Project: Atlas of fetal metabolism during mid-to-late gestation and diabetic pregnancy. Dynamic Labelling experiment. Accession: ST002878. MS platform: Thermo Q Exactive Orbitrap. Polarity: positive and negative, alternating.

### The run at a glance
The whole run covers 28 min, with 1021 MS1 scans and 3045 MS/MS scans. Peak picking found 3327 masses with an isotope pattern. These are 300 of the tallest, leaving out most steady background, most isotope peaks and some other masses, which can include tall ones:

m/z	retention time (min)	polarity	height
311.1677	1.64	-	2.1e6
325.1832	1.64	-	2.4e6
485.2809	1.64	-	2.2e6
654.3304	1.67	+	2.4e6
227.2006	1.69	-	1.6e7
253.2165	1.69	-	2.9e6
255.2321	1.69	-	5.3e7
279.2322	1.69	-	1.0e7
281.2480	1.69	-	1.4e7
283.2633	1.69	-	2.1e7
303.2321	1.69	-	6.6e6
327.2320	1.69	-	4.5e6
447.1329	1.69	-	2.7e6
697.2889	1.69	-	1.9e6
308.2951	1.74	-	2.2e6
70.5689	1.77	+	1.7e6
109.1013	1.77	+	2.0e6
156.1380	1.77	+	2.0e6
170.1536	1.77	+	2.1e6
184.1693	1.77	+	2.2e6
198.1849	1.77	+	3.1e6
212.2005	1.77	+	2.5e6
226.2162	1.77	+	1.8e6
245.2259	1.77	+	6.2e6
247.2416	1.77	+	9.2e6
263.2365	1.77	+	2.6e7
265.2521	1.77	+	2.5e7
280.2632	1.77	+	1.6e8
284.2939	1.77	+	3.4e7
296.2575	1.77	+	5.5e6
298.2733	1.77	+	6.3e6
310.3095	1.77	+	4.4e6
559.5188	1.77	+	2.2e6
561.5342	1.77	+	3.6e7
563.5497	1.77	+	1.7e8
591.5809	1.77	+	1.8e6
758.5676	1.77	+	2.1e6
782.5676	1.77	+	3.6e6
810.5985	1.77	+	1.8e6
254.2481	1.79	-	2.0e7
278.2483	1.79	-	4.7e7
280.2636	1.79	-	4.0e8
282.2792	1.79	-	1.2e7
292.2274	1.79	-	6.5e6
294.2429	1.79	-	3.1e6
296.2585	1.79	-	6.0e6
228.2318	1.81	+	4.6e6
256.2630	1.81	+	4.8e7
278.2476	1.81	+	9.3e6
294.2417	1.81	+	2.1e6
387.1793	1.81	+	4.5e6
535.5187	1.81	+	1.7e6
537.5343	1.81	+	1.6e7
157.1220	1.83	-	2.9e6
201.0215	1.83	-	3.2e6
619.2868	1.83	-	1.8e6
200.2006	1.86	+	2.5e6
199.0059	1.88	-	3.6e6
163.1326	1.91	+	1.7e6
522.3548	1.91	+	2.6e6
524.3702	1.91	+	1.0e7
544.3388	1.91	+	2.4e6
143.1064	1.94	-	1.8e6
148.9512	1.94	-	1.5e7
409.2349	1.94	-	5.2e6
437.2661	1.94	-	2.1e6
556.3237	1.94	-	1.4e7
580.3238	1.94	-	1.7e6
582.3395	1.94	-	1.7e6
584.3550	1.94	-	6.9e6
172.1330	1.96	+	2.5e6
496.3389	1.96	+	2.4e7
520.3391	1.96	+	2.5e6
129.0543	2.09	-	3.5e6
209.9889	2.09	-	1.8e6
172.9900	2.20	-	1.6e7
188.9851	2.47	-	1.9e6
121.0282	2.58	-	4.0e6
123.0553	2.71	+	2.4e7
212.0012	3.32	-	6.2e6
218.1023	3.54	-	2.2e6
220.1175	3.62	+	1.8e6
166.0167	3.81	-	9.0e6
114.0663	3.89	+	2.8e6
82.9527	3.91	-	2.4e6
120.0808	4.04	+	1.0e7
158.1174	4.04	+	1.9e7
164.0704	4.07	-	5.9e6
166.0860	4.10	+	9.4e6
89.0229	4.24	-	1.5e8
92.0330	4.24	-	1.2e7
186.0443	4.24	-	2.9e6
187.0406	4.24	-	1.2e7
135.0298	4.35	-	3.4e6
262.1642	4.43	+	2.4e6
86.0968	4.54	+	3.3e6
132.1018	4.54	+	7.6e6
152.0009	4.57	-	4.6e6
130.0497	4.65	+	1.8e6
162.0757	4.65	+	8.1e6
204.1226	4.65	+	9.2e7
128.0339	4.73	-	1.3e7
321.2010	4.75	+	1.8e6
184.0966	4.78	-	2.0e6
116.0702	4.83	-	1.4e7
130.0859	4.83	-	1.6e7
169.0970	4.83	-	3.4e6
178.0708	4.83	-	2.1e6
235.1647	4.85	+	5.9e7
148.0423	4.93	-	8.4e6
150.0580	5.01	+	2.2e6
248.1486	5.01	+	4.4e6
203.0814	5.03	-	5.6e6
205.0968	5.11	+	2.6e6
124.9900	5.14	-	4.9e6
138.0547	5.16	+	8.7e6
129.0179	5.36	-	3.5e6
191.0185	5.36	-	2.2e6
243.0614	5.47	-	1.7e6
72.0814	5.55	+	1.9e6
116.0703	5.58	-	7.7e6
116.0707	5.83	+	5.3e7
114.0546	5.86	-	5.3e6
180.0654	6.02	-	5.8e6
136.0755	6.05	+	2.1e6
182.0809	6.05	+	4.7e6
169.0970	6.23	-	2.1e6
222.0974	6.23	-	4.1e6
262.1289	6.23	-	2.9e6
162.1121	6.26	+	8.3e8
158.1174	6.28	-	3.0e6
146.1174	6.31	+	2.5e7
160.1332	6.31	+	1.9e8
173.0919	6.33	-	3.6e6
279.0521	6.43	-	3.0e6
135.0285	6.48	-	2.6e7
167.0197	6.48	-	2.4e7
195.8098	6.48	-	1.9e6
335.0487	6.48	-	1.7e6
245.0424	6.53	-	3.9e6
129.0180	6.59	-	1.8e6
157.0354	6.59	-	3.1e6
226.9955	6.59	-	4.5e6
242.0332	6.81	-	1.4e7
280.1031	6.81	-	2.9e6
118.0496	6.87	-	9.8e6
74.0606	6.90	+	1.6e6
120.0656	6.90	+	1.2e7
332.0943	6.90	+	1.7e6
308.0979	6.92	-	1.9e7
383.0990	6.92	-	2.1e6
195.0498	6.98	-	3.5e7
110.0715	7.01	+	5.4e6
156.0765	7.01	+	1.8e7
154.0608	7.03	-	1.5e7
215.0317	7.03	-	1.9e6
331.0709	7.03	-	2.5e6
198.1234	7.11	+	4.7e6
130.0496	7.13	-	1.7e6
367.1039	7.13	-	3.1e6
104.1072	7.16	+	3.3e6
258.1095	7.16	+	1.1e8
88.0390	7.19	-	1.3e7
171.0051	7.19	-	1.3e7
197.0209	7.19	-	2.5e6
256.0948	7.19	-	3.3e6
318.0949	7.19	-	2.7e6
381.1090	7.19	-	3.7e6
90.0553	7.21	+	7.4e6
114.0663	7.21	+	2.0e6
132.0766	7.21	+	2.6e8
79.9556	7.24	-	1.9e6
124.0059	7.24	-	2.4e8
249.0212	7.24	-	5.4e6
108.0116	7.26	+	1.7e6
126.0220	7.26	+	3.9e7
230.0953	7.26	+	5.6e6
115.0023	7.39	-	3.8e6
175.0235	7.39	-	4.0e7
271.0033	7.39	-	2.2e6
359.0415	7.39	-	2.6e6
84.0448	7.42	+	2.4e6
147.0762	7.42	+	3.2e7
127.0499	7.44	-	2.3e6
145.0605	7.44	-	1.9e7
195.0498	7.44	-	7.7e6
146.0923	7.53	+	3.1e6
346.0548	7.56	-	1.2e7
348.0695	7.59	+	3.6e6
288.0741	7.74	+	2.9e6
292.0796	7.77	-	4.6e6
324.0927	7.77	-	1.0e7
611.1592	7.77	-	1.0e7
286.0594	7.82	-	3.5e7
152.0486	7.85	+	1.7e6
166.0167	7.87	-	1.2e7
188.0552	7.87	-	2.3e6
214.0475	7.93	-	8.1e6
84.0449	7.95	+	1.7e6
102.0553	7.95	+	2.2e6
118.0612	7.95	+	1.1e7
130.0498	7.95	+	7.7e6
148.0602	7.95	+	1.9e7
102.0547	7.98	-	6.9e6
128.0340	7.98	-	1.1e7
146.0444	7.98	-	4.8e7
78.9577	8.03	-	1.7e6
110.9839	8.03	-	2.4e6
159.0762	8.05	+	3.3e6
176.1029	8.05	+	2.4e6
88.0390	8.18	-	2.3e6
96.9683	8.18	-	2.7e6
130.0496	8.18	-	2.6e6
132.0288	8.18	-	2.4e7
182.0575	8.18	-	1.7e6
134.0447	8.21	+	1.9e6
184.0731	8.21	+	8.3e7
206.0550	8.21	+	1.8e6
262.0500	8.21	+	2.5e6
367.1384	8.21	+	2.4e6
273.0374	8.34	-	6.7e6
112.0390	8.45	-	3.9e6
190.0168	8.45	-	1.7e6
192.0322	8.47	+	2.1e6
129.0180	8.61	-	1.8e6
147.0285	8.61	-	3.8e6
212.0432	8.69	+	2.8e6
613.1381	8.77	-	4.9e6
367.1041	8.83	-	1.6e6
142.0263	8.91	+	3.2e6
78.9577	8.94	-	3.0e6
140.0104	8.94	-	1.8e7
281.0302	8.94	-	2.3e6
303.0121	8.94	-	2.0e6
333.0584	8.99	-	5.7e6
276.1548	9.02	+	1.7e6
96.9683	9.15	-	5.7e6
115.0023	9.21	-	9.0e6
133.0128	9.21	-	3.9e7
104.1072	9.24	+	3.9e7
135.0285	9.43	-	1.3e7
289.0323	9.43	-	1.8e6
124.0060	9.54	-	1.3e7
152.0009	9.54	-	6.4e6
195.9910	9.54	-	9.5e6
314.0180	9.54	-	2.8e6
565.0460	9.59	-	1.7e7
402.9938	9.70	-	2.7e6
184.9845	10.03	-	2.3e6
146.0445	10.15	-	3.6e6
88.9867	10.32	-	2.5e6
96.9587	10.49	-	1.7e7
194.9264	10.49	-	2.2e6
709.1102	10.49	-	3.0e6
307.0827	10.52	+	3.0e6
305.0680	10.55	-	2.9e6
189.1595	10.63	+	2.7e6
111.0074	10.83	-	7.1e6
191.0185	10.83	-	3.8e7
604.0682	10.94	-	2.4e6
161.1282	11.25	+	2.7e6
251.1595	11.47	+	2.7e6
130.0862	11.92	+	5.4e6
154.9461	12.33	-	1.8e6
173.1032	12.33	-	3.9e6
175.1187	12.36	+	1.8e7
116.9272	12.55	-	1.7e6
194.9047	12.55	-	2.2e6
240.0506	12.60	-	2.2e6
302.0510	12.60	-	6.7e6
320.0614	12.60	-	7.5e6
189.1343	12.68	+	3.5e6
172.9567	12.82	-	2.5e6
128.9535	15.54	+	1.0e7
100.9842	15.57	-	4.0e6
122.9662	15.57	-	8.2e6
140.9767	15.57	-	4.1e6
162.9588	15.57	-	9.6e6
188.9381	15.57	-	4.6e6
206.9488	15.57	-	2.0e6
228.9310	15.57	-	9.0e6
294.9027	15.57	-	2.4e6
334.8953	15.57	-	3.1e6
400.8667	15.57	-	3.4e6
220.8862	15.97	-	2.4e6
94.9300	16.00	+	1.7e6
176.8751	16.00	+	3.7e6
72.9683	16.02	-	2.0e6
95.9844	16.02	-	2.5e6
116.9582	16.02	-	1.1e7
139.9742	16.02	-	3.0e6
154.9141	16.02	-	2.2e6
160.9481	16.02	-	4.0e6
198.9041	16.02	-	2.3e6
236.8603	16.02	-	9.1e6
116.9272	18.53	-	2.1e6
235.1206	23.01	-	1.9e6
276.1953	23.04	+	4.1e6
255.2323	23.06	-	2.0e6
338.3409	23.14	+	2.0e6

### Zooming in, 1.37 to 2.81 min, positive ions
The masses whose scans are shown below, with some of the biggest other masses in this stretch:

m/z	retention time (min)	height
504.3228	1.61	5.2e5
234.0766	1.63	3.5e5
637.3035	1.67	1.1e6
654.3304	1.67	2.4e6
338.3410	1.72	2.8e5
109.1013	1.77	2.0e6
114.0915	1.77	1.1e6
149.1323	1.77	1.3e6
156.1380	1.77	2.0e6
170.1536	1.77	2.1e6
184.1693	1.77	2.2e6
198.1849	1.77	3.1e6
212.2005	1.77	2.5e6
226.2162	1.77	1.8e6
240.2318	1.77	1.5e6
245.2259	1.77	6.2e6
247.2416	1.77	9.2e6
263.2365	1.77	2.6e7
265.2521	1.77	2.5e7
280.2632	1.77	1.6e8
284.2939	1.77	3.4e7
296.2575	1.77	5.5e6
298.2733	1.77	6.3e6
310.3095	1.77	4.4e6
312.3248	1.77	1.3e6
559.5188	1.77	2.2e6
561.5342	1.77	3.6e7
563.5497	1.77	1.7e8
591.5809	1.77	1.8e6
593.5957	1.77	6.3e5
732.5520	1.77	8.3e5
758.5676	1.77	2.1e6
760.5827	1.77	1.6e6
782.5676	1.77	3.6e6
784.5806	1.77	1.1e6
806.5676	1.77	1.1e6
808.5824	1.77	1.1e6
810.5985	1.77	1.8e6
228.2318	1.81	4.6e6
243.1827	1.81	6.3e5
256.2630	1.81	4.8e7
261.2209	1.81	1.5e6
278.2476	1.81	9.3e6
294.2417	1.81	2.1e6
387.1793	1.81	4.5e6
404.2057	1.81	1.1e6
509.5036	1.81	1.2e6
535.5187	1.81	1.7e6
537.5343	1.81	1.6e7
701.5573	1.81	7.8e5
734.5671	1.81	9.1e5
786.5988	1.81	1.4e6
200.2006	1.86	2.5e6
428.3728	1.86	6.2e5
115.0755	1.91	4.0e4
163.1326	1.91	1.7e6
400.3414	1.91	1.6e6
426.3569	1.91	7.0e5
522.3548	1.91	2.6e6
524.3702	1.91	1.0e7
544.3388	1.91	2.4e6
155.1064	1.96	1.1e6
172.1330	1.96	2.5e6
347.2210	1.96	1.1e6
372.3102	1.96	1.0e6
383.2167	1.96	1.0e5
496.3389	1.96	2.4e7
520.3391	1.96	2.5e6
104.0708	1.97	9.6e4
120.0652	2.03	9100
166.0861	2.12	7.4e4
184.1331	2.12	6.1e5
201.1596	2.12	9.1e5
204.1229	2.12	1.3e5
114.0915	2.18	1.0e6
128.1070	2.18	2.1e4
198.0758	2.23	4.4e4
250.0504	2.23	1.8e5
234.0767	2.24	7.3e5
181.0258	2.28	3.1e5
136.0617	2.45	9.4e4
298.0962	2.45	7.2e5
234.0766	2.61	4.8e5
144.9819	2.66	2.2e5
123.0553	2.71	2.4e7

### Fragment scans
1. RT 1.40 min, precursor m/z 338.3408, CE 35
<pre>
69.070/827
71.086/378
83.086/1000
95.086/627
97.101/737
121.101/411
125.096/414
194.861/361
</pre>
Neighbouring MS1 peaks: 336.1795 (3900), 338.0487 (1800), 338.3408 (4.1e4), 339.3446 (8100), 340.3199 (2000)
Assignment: Ion formula C22H44NO+; adduct and structure open. Estimated probability 1.00.
Peak assignments: 125.096 C8H13O+; 121.101 C9H13+; 97.101 C7H13+; 95.086 C7H11+; 83.086 C6H11+; 71.086 C5H11+; 69.070 C5H9+

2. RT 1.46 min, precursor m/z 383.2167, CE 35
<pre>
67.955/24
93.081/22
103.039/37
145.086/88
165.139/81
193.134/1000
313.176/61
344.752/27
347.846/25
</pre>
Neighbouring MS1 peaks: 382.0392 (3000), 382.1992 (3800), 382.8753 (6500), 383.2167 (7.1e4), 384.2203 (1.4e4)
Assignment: Formula candidates: C19H31N2O6+ 0.68. The first would be C19H30N2O6 as [M+H]+. Under C19H31N2O6+: peaks explained: 313.176 C15H25N2O5+, 193.134 C11H17N2O+, 165.139 C10H17N2+, 145.086 C7H13O3+.

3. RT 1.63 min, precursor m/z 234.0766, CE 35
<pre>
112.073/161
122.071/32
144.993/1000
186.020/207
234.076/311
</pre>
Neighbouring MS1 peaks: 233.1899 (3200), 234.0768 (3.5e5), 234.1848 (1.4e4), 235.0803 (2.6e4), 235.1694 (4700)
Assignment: [M+Na]+ of C7H17NO4S; best candidate, uncertain: C[N+](C)(CCO)CCCS(=O)(=O)[O-]. Estimated probability 0.52.
Peak assignments: 234.076 C7H17NNaO4S+ (precursor); 144.993 C3H6NaO3S+ loss of C4H11NO; 112.073 C4H11NNaO+ loss of C3H6O3S
Structure candidates for C7H17NO4S [M+Na]+, most likely first: C[N+](C)(CCO)CCCS(=O)(=O)[O-] (0.52); other (0.48)

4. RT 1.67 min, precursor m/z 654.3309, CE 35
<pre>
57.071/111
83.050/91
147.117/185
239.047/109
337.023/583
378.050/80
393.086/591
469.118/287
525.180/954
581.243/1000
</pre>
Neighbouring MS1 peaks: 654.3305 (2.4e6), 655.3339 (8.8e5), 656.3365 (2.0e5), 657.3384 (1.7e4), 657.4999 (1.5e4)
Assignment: Likely CC(C)(C)c1ccc(OP2(=O)OCC3(CO2)COP(=O)(Oc2ccc(C(C)(C)C)cc2C(C)(C)C)OC3)c(C(C)(C)C)c1 (C33H50O8P2, [M+NH4]+). Estimated probability 0.72.
Peak assignments: 581.243 C29H43O8P2+ loss of C4H11N; 525.180 C25H35O8P2+ loss of C8H19N; 469.118 C21H27O8P2+ loss of C12H27N; 393.086 C15H23O8P2+; 378.050 C13H18NO8P2+; 337.023 C11H15O8P2+; 239.047 C11H12O4P+; 147.117 C11H15+; 83.050 C5H7O+; 57.071 C4H9+ (*C(C)(C)C)
Structure candidates for C33H50O8P2 [M+NH4]+, most likely first: CC(C)(C)c1ccc(OP2(=O)OCC3(CO2)COP(=O)(Oc2ccc(C(C)(C)C)cc2C(C)(C)C)OC3)c(C(C)(C)C)c1 (0.72); other (0.28)

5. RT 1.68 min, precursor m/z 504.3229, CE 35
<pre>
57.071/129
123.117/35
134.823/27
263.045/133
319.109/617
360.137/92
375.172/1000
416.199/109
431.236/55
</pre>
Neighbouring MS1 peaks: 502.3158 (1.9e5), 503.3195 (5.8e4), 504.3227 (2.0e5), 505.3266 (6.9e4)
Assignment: [M+NH4]+ of C29H43O4P; best candidate, uncertain: CC(C)(C)c1cc2c(c(C(C)(C)C)c1)OP(=O)(O)Oc1c(cc(C(C)(C)C)cc1C(C)(C)C)C2. Estimated probability 0.60.
Peak assignments: 431.236 C25H36O4P+ loss of C4H11N; 375.172 C21H28O4P+ loss of C8H19N; 319.109 C17H20O4P+ loss of C12H27N; 263.045 C13H12O4P+; 57.071 C4H9+
Structure candidates for C29H43O4P [M+NH4]+, most likely first: CC(C)(C)c1cc2c(c(C(C)(C)C)c1)OP(=O)(O)Oc1c(cc(C(C)(C)C)cc1C(C)(C)C)C2 (0.60); other (0.40)

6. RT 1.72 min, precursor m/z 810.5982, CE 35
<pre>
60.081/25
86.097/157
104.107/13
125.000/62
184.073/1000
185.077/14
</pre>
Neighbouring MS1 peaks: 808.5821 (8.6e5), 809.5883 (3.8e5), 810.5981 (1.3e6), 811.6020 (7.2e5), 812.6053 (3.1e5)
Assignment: PC 38:4, C46H84NO8P, [M+H]+; phosphatidylcholine by its class-specific fragments.
Peak assignments: 184.073 C5H15NO4P+; 125.000 C2H6O4P+; 86.097 C5H12N+

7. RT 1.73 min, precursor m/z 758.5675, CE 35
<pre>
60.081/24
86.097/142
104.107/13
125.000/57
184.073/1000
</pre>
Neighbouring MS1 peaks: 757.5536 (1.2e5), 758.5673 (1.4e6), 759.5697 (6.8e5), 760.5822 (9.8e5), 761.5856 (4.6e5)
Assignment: PC 34:2, C42H80NO8P, [M+H]+; phosphatidylcholine by its class-specific fragments.
Peak assignments: 184.073 C5H15NO4P+; 125.000 C2H6O4P+; 86.097 C5H12N+

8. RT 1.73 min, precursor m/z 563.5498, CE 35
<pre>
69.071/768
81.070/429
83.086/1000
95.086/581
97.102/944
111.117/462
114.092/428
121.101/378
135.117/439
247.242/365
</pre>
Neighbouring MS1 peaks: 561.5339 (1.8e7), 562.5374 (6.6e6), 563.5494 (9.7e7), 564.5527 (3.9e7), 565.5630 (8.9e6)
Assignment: Ion formula C36H71N2O2+; adduct and structure open. This scan alone may not settle the call. Estimated probability 0.98.
Peak assignments: 247.242 C18H31+; 135.117 C10H15+; 121.101 C9H13+; 114.092 C6H12NO+; 111.117 C8H15+; 97.102 C7H13+; 95.086 C7H11+; 83.086 C6H11+; 81.070 C6H9+; 69.071 C5H9+

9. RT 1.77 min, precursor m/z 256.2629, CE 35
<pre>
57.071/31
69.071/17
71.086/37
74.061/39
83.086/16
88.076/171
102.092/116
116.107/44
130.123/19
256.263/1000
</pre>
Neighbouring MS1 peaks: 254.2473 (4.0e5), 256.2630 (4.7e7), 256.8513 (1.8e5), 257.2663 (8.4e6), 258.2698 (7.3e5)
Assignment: Neutral formula C16H33NO ([M+H]+); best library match Palmitamide, SMILES CCCCCCCCCCCCCCCC(N)=O. Branching and double-bond position are not determined by this spectrum.
Peak assignments: 256.263 C16H34NO+ (precursor); 130.123 C7H16NO+ loss of C9H18; 116.107 C6H14NO+ loss of C10H20; 102.092 C5H12NO+ loss of C11H22; 88.076 C4H10NO+ loss of C12H24; 83.086 C6H11+ loss of C10H23NO; 74.061 C3H8NO+ loss of C13H26; 71.086 C5H11+ loss of C11H23NO; 69.071 C5H9+ loss of C11H25NO; 57.071 C4H9+ loss of C12H25NO

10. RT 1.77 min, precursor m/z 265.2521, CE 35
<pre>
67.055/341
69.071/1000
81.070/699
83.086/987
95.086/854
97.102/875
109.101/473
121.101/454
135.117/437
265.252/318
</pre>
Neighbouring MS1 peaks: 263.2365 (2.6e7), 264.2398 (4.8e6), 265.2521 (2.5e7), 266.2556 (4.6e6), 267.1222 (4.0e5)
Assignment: Ion formula C18H33O+; adduct and structure open. Estimated probability 1.00.
Peak assignments: 265.252 C18H33O+ (precursor); 135.117 C10H15+ loss of C8H18O; 121.101 C9H13+ loss of C9H20O; 109.101 C8H13+ loss of C10H20O; 97.102 C7H13+ loss of C11H20O; 95.086 C7H11+ loss of C11H22O; 83.086 C6H11+ loss of C12H22O; 81.070 C6H9+ loss of C12H24O; 69.071 C5H9+ loss of C13H24O; 67.055 C5H7+ loss of C13H26O

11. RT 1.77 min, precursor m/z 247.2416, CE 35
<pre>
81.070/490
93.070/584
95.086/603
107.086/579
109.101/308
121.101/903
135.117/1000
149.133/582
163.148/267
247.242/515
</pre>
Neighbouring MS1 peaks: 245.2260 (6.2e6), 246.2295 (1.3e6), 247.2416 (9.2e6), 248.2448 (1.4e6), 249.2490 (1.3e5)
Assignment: Comes out with scan 8, which has this ion among its fragments, so it may be a piece formed before the scan. Going by this scan only: Ion formula C18H31+; adduct and structure open. Estimated probability 1.00.
Peak assignments: 247.242 C18H31+ (precursor); 163.148 C12H19+ loss of C6H12; 149.133 C11H17+ loss of C7H14; 135.117 C10H15+ loss of C8H16; 121.101 C9H13+ loss of C9H18; 109.101 C8H13+ loss of C10H18; 107.086 C8H11+ loss of C10H20; 95.086 C7H11+ loss of C11H20; 93.070 C7H9+ loss of C11H22; 81.070 C6H9+ loss of C12H22

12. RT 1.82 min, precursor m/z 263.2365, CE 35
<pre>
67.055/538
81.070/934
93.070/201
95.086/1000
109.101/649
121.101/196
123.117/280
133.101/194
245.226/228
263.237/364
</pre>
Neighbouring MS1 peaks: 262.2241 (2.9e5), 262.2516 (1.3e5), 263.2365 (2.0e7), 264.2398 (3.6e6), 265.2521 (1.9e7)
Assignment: Ion formula C18H31O+; adduct and structure open. Estimated probability 1.00.
Peak assignments: 263.237 C18H31O+ (precursor); 245.226 C18H29+ loss of H2O; 133.101 C10H13+ loss of C8H18O; 123.117 C9H15+ loss of C9H16O; 121.101 C9H13+ loss of C9H18O; 109.101 C8H13+ loss of C10H18O; 95.086 C7H11+ loss of C11H20O; 93.070 C7H9+ loss of C11H22O; 81.070 C6H9+ loss of C12H22O; 67.055 C5H7+ loss of C13H24O

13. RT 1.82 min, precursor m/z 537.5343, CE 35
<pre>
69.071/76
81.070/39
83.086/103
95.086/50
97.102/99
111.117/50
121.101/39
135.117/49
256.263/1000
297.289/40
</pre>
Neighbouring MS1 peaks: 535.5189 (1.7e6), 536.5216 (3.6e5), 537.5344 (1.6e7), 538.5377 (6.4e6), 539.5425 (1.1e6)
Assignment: Ion formula C34H69N2O2+; adduct and structure open. Estimated probability 0.90.
Peak assignments: 297.289 C18H37N2O+; 256.263 C16H34NO+; 135.117 C10H15+; 111.117 C8H15+; 97.102 C7H13+; 95.086 C7H11+; 83.086 C6H11+; 69.071 C5H9+

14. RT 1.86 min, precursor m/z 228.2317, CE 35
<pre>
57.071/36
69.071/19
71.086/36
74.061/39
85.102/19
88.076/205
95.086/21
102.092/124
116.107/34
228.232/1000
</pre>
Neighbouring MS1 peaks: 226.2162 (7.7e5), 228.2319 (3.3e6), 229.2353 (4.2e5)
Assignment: [M+H]+ of C14H29NO: Tetradecanamide, CCCCCCCCCCCCCC(N)=O, or an isomer much like it. Estimated probability 0.93. Class: Fatty Acyls.
Peak assignments: 228.232 C14H30NO+ (precursor); 116.107 C6H14NO+ loss of C8H16; 102.092 C5H12NO+ loss of C9H18; 95.086 C7H11+; 88.076 C4H10NO+ loss of C10H20; 85.102 C6H13+ loss of C8H17NO; 74.061 C3H8NO+ loss of C11H22; 71.086 C5H11+ loss of C9H19NO; 69.071 C5H9+ loss of C9H21NO; 57.071 C4H9+ loss of C10H21NO

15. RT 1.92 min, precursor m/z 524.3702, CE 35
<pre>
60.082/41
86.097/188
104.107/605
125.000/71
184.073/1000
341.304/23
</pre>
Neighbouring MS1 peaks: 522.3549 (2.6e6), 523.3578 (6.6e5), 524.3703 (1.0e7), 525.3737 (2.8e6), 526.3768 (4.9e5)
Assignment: Level 3: LPC 18:0 | C26H54NO7P | [M+H]+.
Peak assignments: 184.073 C5H15NO4P+; 125.000 C2H6O4P+; 104.107 C5H14NO+; 86.097 C5H12N+; 60.082 C3H10N+

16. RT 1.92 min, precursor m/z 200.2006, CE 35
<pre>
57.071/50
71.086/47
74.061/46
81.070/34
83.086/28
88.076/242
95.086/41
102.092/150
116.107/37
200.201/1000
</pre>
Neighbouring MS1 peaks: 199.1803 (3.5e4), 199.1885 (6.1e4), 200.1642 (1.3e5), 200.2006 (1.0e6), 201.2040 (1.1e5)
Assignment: Likely Dodecanamide, CCCCCCCCCCCC(N)=O or a close isomer (C12H25NO, [M+H]+). Estimated probability 0.80.
Peak assignments: 200.201 C12H26NO+ (precursor); 116.107 C6H14NO+ loss of C6H12; 102.092 C5H12NO+ loss of C7H14; 95.086 C7H11+; 88.076 C4H10NO+ loss of C8H16; 83.086 C6H11+ loss of C6H15NO; 81.070 C6H9+; 74.061 C3H8NO+ loss of C9H18; 71.086 C5H11+ loss of C7H15NO; 57.071 C4H9+ loss of C8H17NO

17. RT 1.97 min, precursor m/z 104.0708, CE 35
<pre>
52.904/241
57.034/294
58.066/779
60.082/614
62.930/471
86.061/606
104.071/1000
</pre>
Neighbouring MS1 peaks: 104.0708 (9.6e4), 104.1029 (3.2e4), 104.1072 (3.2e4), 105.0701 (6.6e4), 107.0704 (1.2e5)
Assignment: Likely 3-aminoisobutanoic acid, CC(CN)C(=O)O or a close isomer (C4H9NO2, [M+H]+). Estimated probability 0.81.
Peak assignments: 104.071 C4H10NO2+ (precursor); 86.061 C4H8NO+ loss of H2O; 60.082 C3H10N+ loss of CO2; 58.066 C3H8N+ loss of CH2O2; 57.034 C3H5O+ loss of CH5NO
Structure candidates for C4H9NO2 [M+H]+, most likely first: 3-aminoisobutanoic acid, CC(CN)C(=O)O (0.35); other (0.65)

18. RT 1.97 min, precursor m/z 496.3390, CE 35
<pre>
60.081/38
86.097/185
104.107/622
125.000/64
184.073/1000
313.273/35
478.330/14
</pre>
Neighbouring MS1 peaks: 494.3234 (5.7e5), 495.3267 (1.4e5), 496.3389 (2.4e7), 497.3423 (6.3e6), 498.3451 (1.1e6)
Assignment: LPC 16:0, C24H50NO7P, [M+H]+; lysophosphatidylcholine by its class-specific fragments.
Peak assignments: 184.073 C5H15NO4P+; 125.000 C2H6O4P+; 104.107 C5H14NO+; 86.097 C5H12N+

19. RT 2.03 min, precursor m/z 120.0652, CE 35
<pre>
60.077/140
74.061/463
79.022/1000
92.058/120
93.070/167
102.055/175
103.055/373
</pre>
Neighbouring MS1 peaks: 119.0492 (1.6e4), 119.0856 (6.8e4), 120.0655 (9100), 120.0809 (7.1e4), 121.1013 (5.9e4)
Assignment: Likely formula C4H9NO3 ([M+H]+, ion C4H10NO3+). The spectrum may be mixed.

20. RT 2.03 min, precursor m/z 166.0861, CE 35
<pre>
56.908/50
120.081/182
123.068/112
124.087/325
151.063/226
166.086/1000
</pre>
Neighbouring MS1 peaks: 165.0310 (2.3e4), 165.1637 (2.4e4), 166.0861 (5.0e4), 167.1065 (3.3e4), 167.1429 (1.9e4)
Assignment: Likely formula C9H11NO2 ([M+H]+, ion C9H12NO2+). Estimated probability 0.88.
Peak assignments: 166.086 C9H12NO2+ (precursor); 151.063 C8H9NO2+•; 123.068 C7H9NO+•; 120.081 C8H10N+ loss of CH2O2
Structure candidates for C9H11NO2 [M+H]+, most likely first: 1-methyl-2,3-dihydroindole-4,5-diol, CN1CCc2c1ccc(O)c2O (0.23); 5-hydroxy-2-propan-2-ylpyridine-4-carbaldehyde, CC(C)c1cc(C=O)c(O)cn1 (0.18); 4-(Dimethylamino)benzoic acid, CN(C)c1ccc(C(=O)O)cc1 (0.09); other (0.50)

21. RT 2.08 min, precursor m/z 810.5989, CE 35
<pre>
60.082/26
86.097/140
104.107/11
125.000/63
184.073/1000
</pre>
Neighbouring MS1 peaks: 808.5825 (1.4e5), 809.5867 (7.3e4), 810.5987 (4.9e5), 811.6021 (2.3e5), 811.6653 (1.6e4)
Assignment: PC 38:4, C46H84NO8P, [M+H]+; phosphatidylcholine by its class-specific fragments.
Peak assignments: 184.073 C5H15NO4P+; 125.000 C2H6O4P+; 86.097 C5H12N+

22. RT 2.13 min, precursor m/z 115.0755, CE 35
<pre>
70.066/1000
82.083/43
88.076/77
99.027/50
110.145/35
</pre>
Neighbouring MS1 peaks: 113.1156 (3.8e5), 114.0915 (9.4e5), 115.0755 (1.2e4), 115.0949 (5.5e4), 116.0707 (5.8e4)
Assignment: Small ions: 70.066 C4H8N+. Commonly read as 70.066 (proline immonium), though other structures fit. The spectrum may be mixed.

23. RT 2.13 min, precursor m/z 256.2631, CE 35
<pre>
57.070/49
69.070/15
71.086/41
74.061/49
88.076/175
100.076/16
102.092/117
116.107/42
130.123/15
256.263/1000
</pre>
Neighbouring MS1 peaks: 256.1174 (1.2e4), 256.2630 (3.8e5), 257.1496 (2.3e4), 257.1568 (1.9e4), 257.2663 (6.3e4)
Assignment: Level 2: Palmitamide | C16H33NO | [M+H]+ | CCCCCCCCCCCCCCCC(N)=O Shorthand FA 16:0 amide. Chain isomers are possible.
Peak assignments: 256.263 C16H34NO+ (precursor); 130.123 C7H16NO+ loss of C9H18; 116.107 C6H14NO+ loss of C10H20; 102.092 C5H12NO+ loss of C11H22; 100.076 C5H10NO+ loss of C11H24; 88.076 C4H10NO+ loss of C12H24; 74.061 C3H8NO+ loss of C13H26; 71.086 C5H11+ loss of C11H23NO; 69.070 C5H9+ loss of C11H25NO; 57.070 C4H9+ loss of C12H25NO

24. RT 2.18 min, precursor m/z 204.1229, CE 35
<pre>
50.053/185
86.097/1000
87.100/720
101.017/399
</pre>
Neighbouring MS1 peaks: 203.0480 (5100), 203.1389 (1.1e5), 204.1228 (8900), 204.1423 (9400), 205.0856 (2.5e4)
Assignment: Tentative composition C9H18NO4+. Some main peaks are unassigned, so the spectrum may be mixed. The spectrum may be mixed.

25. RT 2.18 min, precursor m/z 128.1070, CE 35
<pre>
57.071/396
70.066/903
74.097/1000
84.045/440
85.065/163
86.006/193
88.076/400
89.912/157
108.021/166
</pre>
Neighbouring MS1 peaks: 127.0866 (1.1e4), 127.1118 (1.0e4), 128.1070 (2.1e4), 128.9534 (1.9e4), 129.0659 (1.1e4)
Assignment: Tentative composition C7H14NO+. Estimated probability 0.74.
Peak assignments: 88.076 C4H10NO+ loss of C3H4; 85.065 C5H9O+ loss of C2H5N; 84.045 C4H6NO+ loss of C3H8; 74.097 C4H12N+ loss of C3H2O; 70.066 C4H8N+ loss of C3H6O; 57.071 C4H9+ loss of C3H5NO

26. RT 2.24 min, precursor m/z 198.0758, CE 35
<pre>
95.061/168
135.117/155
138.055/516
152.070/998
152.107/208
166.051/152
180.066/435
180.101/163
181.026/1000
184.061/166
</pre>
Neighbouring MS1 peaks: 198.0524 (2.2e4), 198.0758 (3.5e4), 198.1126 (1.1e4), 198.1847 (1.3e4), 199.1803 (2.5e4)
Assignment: Ion formula C9H12NO4+; adduct and structure open. Estimated probability 1.00. The spectrum may be mixed.
Peak assignments: 184.061 C8H10NO4+ loss of CH2; 180.066 C9H10NO3+ loss of H2O; 166.051 C8H8NO3+ loss of CH4O; 152.070 C8H10NO2+ loss of CH2O2; 138.055 C7H8NO2+ loss of C2H4O2

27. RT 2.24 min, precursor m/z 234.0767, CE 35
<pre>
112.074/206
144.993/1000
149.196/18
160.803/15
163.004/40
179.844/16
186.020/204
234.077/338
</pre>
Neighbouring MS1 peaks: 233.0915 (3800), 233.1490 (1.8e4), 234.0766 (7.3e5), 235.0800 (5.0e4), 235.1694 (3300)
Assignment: [M+Na]+ of C7H17NO4S; best candidate, uncertain: C[N+](C)(CCO)CCCS(=O)(=O)[O-]. Estimated probability 0.53.
Peak assignments: 234.077 C7H17NNaO4S+ (precursor); 144.993 C3H6NaO3S+ loss of C4H11NO; 112.074 C4H11NNaO+ loss of C3H6O3S
Structure candidates for C7H17NO4S [M+Na]+, most likely first: C[N+](C)(CCO)CCCS(=O)(=O)[O-] (0.53); other (0.47)

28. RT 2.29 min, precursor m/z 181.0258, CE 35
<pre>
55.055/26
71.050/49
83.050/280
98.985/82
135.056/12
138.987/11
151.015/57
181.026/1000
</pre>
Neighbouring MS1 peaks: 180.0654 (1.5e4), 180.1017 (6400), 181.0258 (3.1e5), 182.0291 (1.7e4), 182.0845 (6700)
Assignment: Likely formula C5H9O5P ([M+H]+, ion C5H10O5P+). Estimated probability 0.70.
Peak assignments: 181.026 C5H10O5P+ (precursor); 151.015 C4H8O4P+ loss of CH2O; 98.985 H4O4P+ loss of C5H6O; 83.050 C5H7O+ loss of H3PO4; 71.050 C4H7O+ loss of CH3O4P; 55.055 C4H7+ loss of CH3O5P
Structure candidates for C5H9O5P [M+H]+, most likely first: O=P12OCC(CO)(CO1)CO2 (0.31); O=P1(O)OCC2(COC2)CO1 (in silico) (0.06); other (0.63)

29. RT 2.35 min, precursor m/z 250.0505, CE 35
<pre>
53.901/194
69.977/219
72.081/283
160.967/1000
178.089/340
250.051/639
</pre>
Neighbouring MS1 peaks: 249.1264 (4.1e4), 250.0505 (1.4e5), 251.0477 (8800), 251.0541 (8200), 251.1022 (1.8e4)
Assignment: Reads as inorganic or metal-containing ion. Estimated probability 0.65.

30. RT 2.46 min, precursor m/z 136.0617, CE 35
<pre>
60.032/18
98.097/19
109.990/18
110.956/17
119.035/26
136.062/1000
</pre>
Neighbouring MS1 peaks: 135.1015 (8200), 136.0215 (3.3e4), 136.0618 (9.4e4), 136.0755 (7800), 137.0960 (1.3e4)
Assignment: Ion formula C5H6N5+; adduct and structure open.

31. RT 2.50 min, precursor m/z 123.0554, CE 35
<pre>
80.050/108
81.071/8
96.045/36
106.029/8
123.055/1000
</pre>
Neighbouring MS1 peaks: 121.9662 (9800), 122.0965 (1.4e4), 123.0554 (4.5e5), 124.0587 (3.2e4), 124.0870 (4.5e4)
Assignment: Likely Nicotinamide, NC(=O)c1cccnc1 or a close isomer (C6H6N2O, [M+H]+). Estimated probability 0.76.
Peak assignments: 123.055 C6H7N2O+ (precursor); 106.029 C6H4NO+ loss of NH3; 96.045 C5H6NO+ loss of HCN; 80.050 C5H6N+ loss of HNCO
Structure candidates for C6H6N2O [M+H]+, most likely first: Nicotinamide, NC(=O)c1cccnc1 (0.46); other (0.54)

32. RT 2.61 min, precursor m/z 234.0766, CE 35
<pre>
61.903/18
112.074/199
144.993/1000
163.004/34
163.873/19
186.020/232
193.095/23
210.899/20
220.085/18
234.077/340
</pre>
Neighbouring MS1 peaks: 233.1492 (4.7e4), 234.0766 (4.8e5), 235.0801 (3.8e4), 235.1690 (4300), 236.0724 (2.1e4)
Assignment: [M+Na]+ of C7H17NO4S; best candidate, uncertain: C[N+](C)(CCO)CCCS(=O)(=O)[O-]. Estimated probability 0.52.
Peak assignments: 234.077 C7H17NNaO4S+ (precursor); 144.993 C3H6NaO3S+ loss of C4H11NO; 112.074 C4H11NNaO+ loss of C3H6O3S
Structure candidates for C7H17NO4S [M+Na]+, most likely first: C[N+](C)(CCO)CCCS(=O)(=O)[O-] (0.52); other (0.48)

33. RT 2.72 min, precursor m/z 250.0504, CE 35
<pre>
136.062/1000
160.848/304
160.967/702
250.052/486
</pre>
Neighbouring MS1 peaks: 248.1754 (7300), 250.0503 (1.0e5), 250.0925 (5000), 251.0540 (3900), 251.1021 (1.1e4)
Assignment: Tentative composition C7H17KNO4S+. Another ion of the same compound would help confirm this. Some main peaks are unassigned, so the spectrum may be mixed.

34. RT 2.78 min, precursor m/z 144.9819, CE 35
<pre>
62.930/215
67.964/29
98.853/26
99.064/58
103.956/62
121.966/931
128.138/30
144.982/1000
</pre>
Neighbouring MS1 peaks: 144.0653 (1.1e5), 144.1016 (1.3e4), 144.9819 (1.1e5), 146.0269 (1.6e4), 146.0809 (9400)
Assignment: Reads as inorganic or metal-containing ion. Estimated probability 0.80.

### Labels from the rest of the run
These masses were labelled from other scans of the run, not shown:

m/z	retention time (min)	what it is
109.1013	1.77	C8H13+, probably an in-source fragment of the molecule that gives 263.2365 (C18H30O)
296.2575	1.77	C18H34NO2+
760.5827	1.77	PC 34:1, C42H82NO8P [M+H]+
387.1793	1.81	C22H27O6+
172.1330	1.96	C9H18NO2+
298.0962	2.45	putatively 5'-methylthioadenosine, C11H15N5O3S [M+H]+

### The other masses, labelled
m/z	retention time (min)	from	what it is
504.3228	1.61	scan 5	tentatively CC(C)(C)c1cc2c(c(C(C)(C)C)c1)OP(=O)(O)Oc1c(cc(C(C)(C)C)cc1C(C)(C)C)C2, C29H43O4P [M+NH4]+, usually a lab contaminant
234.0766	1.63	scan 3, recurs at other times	tentatively C[N+](C)(CCO)CCCS(=O)(=O)[O-], C7H17NO4S [M+Na]+, usually a lab contaminant (perhaps background, or a peak's tail)
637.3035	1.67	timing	probably [M+H]+ of the molecule that gives 654.3304 (C33H50O8P2), usually a lab contaminant
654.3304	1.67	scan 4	likely CC(C)(C)c1ccc(OP2(=O)OCC3(CO2)COP(=O)(Oc2ccc(C(C)(C)C)cc2C(C)(C)C)OC3)c(C(C)(C)C)c1, C33H50O8P2 [M+NH4]+, usually a lab contaminant
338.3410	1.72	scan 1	C22H44NO+
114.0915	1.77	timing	probably an in-source fragment of the molecule that gives 563.5497 (C36H71N2O2+)
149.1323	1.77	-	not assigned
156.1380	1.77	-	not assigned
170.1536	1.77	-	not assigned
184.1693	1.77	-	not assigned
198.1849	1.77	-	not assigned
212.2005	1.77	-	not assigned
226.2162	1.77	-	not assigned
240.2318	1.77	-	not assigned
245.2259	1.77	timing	probably [M+H-H2O]+ of the molecule that gives 263.2365 (C18H30O)
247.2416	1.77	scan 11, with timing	C18H31+, probably an in-source fragment of the molecule that gives 563.5497 (C36H71N2O2+)
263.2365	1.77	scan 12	C18H31O+, which with 280.2632, 245.2259 and 109.1013 fits [M+H]+ of C18H30O
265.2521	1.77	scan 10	C18H33O+
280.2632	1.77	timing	probably [M+NH4]+ of the molecule that gives 263.2365 (C18H30O)
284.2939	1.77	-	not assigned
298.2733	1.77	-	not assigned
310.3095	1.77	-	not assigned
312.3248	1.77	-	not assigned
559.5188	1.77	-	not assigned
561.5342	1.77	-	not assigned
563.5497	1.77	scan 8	probably C36H71N2O2+
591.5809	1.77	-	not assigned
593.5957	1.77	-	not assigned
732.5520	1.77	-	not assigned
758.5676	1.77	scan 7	PC 34:2, C42H80NO8P [M+H]+
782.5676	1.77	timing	probably [M+Na]+ of the molecule that gives 760.5827 (PC 34:1)
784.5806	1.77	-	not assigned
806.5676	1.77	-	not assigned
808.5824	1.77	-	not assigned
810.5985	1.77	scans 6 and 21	PC 38:4, C46H84NO8P [M+H]+
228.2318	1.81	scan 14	Tetradecanamide or an isomer, C14H29NO [M+H]+, usually a lab contaminant
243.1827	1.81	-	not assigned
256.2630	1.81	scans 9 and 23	putatively Palmitamide or an isomer, C16H33NO [M+H]+, usually a lab contaminant
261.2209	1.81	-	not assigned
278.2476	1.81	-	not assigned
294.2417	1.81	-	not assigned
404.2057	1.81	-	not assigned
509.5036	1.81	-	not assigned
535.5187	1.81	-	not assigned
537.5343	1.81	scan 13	C34H69N2O2+
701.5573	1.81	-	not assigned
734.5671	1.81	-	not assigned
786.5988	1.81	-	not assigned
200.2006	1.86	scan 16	likely Dodecanamide or an isomer, C12H25NO [M+H]+, usually a lab contaminant
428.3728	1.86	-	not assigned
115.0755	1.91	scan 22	not assigned
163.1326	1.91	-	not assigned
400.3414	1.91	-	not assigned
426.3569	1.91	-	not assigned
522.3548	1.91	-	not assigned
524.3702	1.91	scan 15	LPC 18:0, C26H54NO7P [M+H]+
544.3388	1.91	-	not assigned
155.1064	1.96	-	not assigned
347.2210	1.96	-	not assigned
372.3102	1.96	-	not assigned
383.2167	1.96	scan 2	not assigned
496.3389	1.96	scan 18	LPC 16:0, C24H50NO7P [M+H]+
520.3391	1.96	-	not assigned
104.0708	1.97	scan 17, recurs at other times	likely 3-aminoisobutanoic acid or an isomer, C4H9NO2 [M+H]+ (perhaps background, or a peak's tail)
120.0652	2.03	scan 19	probably C4H9NO3 [M+H]+ (the spectrum may be mixed)
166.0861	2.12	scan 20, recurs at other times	probably C9H11NO2 [M+H]+ (perhaps background, or a peak's tail)
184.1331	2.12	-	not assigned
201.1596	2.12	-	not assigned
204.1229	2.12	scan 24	tentatively C9H18NO4+ (the spectrum may be mixed)
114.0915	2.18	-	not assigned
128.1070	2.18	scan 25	tentatively C7H14NO+
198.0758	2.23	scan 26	C9H12NO4+ (the spectrum may be mixed)
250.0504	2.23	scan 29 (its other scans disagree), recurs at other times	probably an inorganic or metal-containing ion (perhaps background, or a peak's tail)
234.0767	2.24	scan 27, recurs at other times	tentatively C[N+](C)(CCO)CCCS(=O)(=O)[O-], C7H17NO4S [M+Na]+, usually a lab contaminant (perhaps background, or a peak's tail)
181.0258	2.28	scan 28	probably C5H9O5P [M+H]+
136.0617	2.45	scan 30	probably C5H6N5+
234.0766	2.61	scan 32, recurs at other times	tentatively C[N+](C)(CCO)CCCS(=O)(=O)[O-], C7H17NO4S [M+Na]+, usually a lab contaminant (perhaps background, or a peak's tail)
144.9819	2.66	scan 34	probably an inorganic or metal-containing ion
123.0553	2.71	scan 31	likely Nicotinamide or an isomer, C6H6N2O [M+H]+

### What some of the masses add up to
- At 1.67 min, 2 masses probably come from one molecule, likely CC(C)(C)c1ccc(OP2(=O)OCC3(CO2)COP(=O)(Oc2ccc(C(C)(C)C)cc2C(C)(C)C)OC3)c(C(C)(C)C)c1 (C33H50O8P2), usually a lab contaminant: 654.3304 [M+NH4]+ and 637.3035 [M+H]+.
- At 1.77 min, 2 masses probably come from one molecule, PC 34:1 (C42H82NO8P): 760.5827 [M+H]+ and 782.5676 [M+Na]+.
- At 1.77 min, 4 masses probably come from one molecule, C18H30O: 263.2365 [M+H]+, 280.2632 [M+NH4]+, 245.2259 [M+H-H2O]+ and 109.1013 fragment.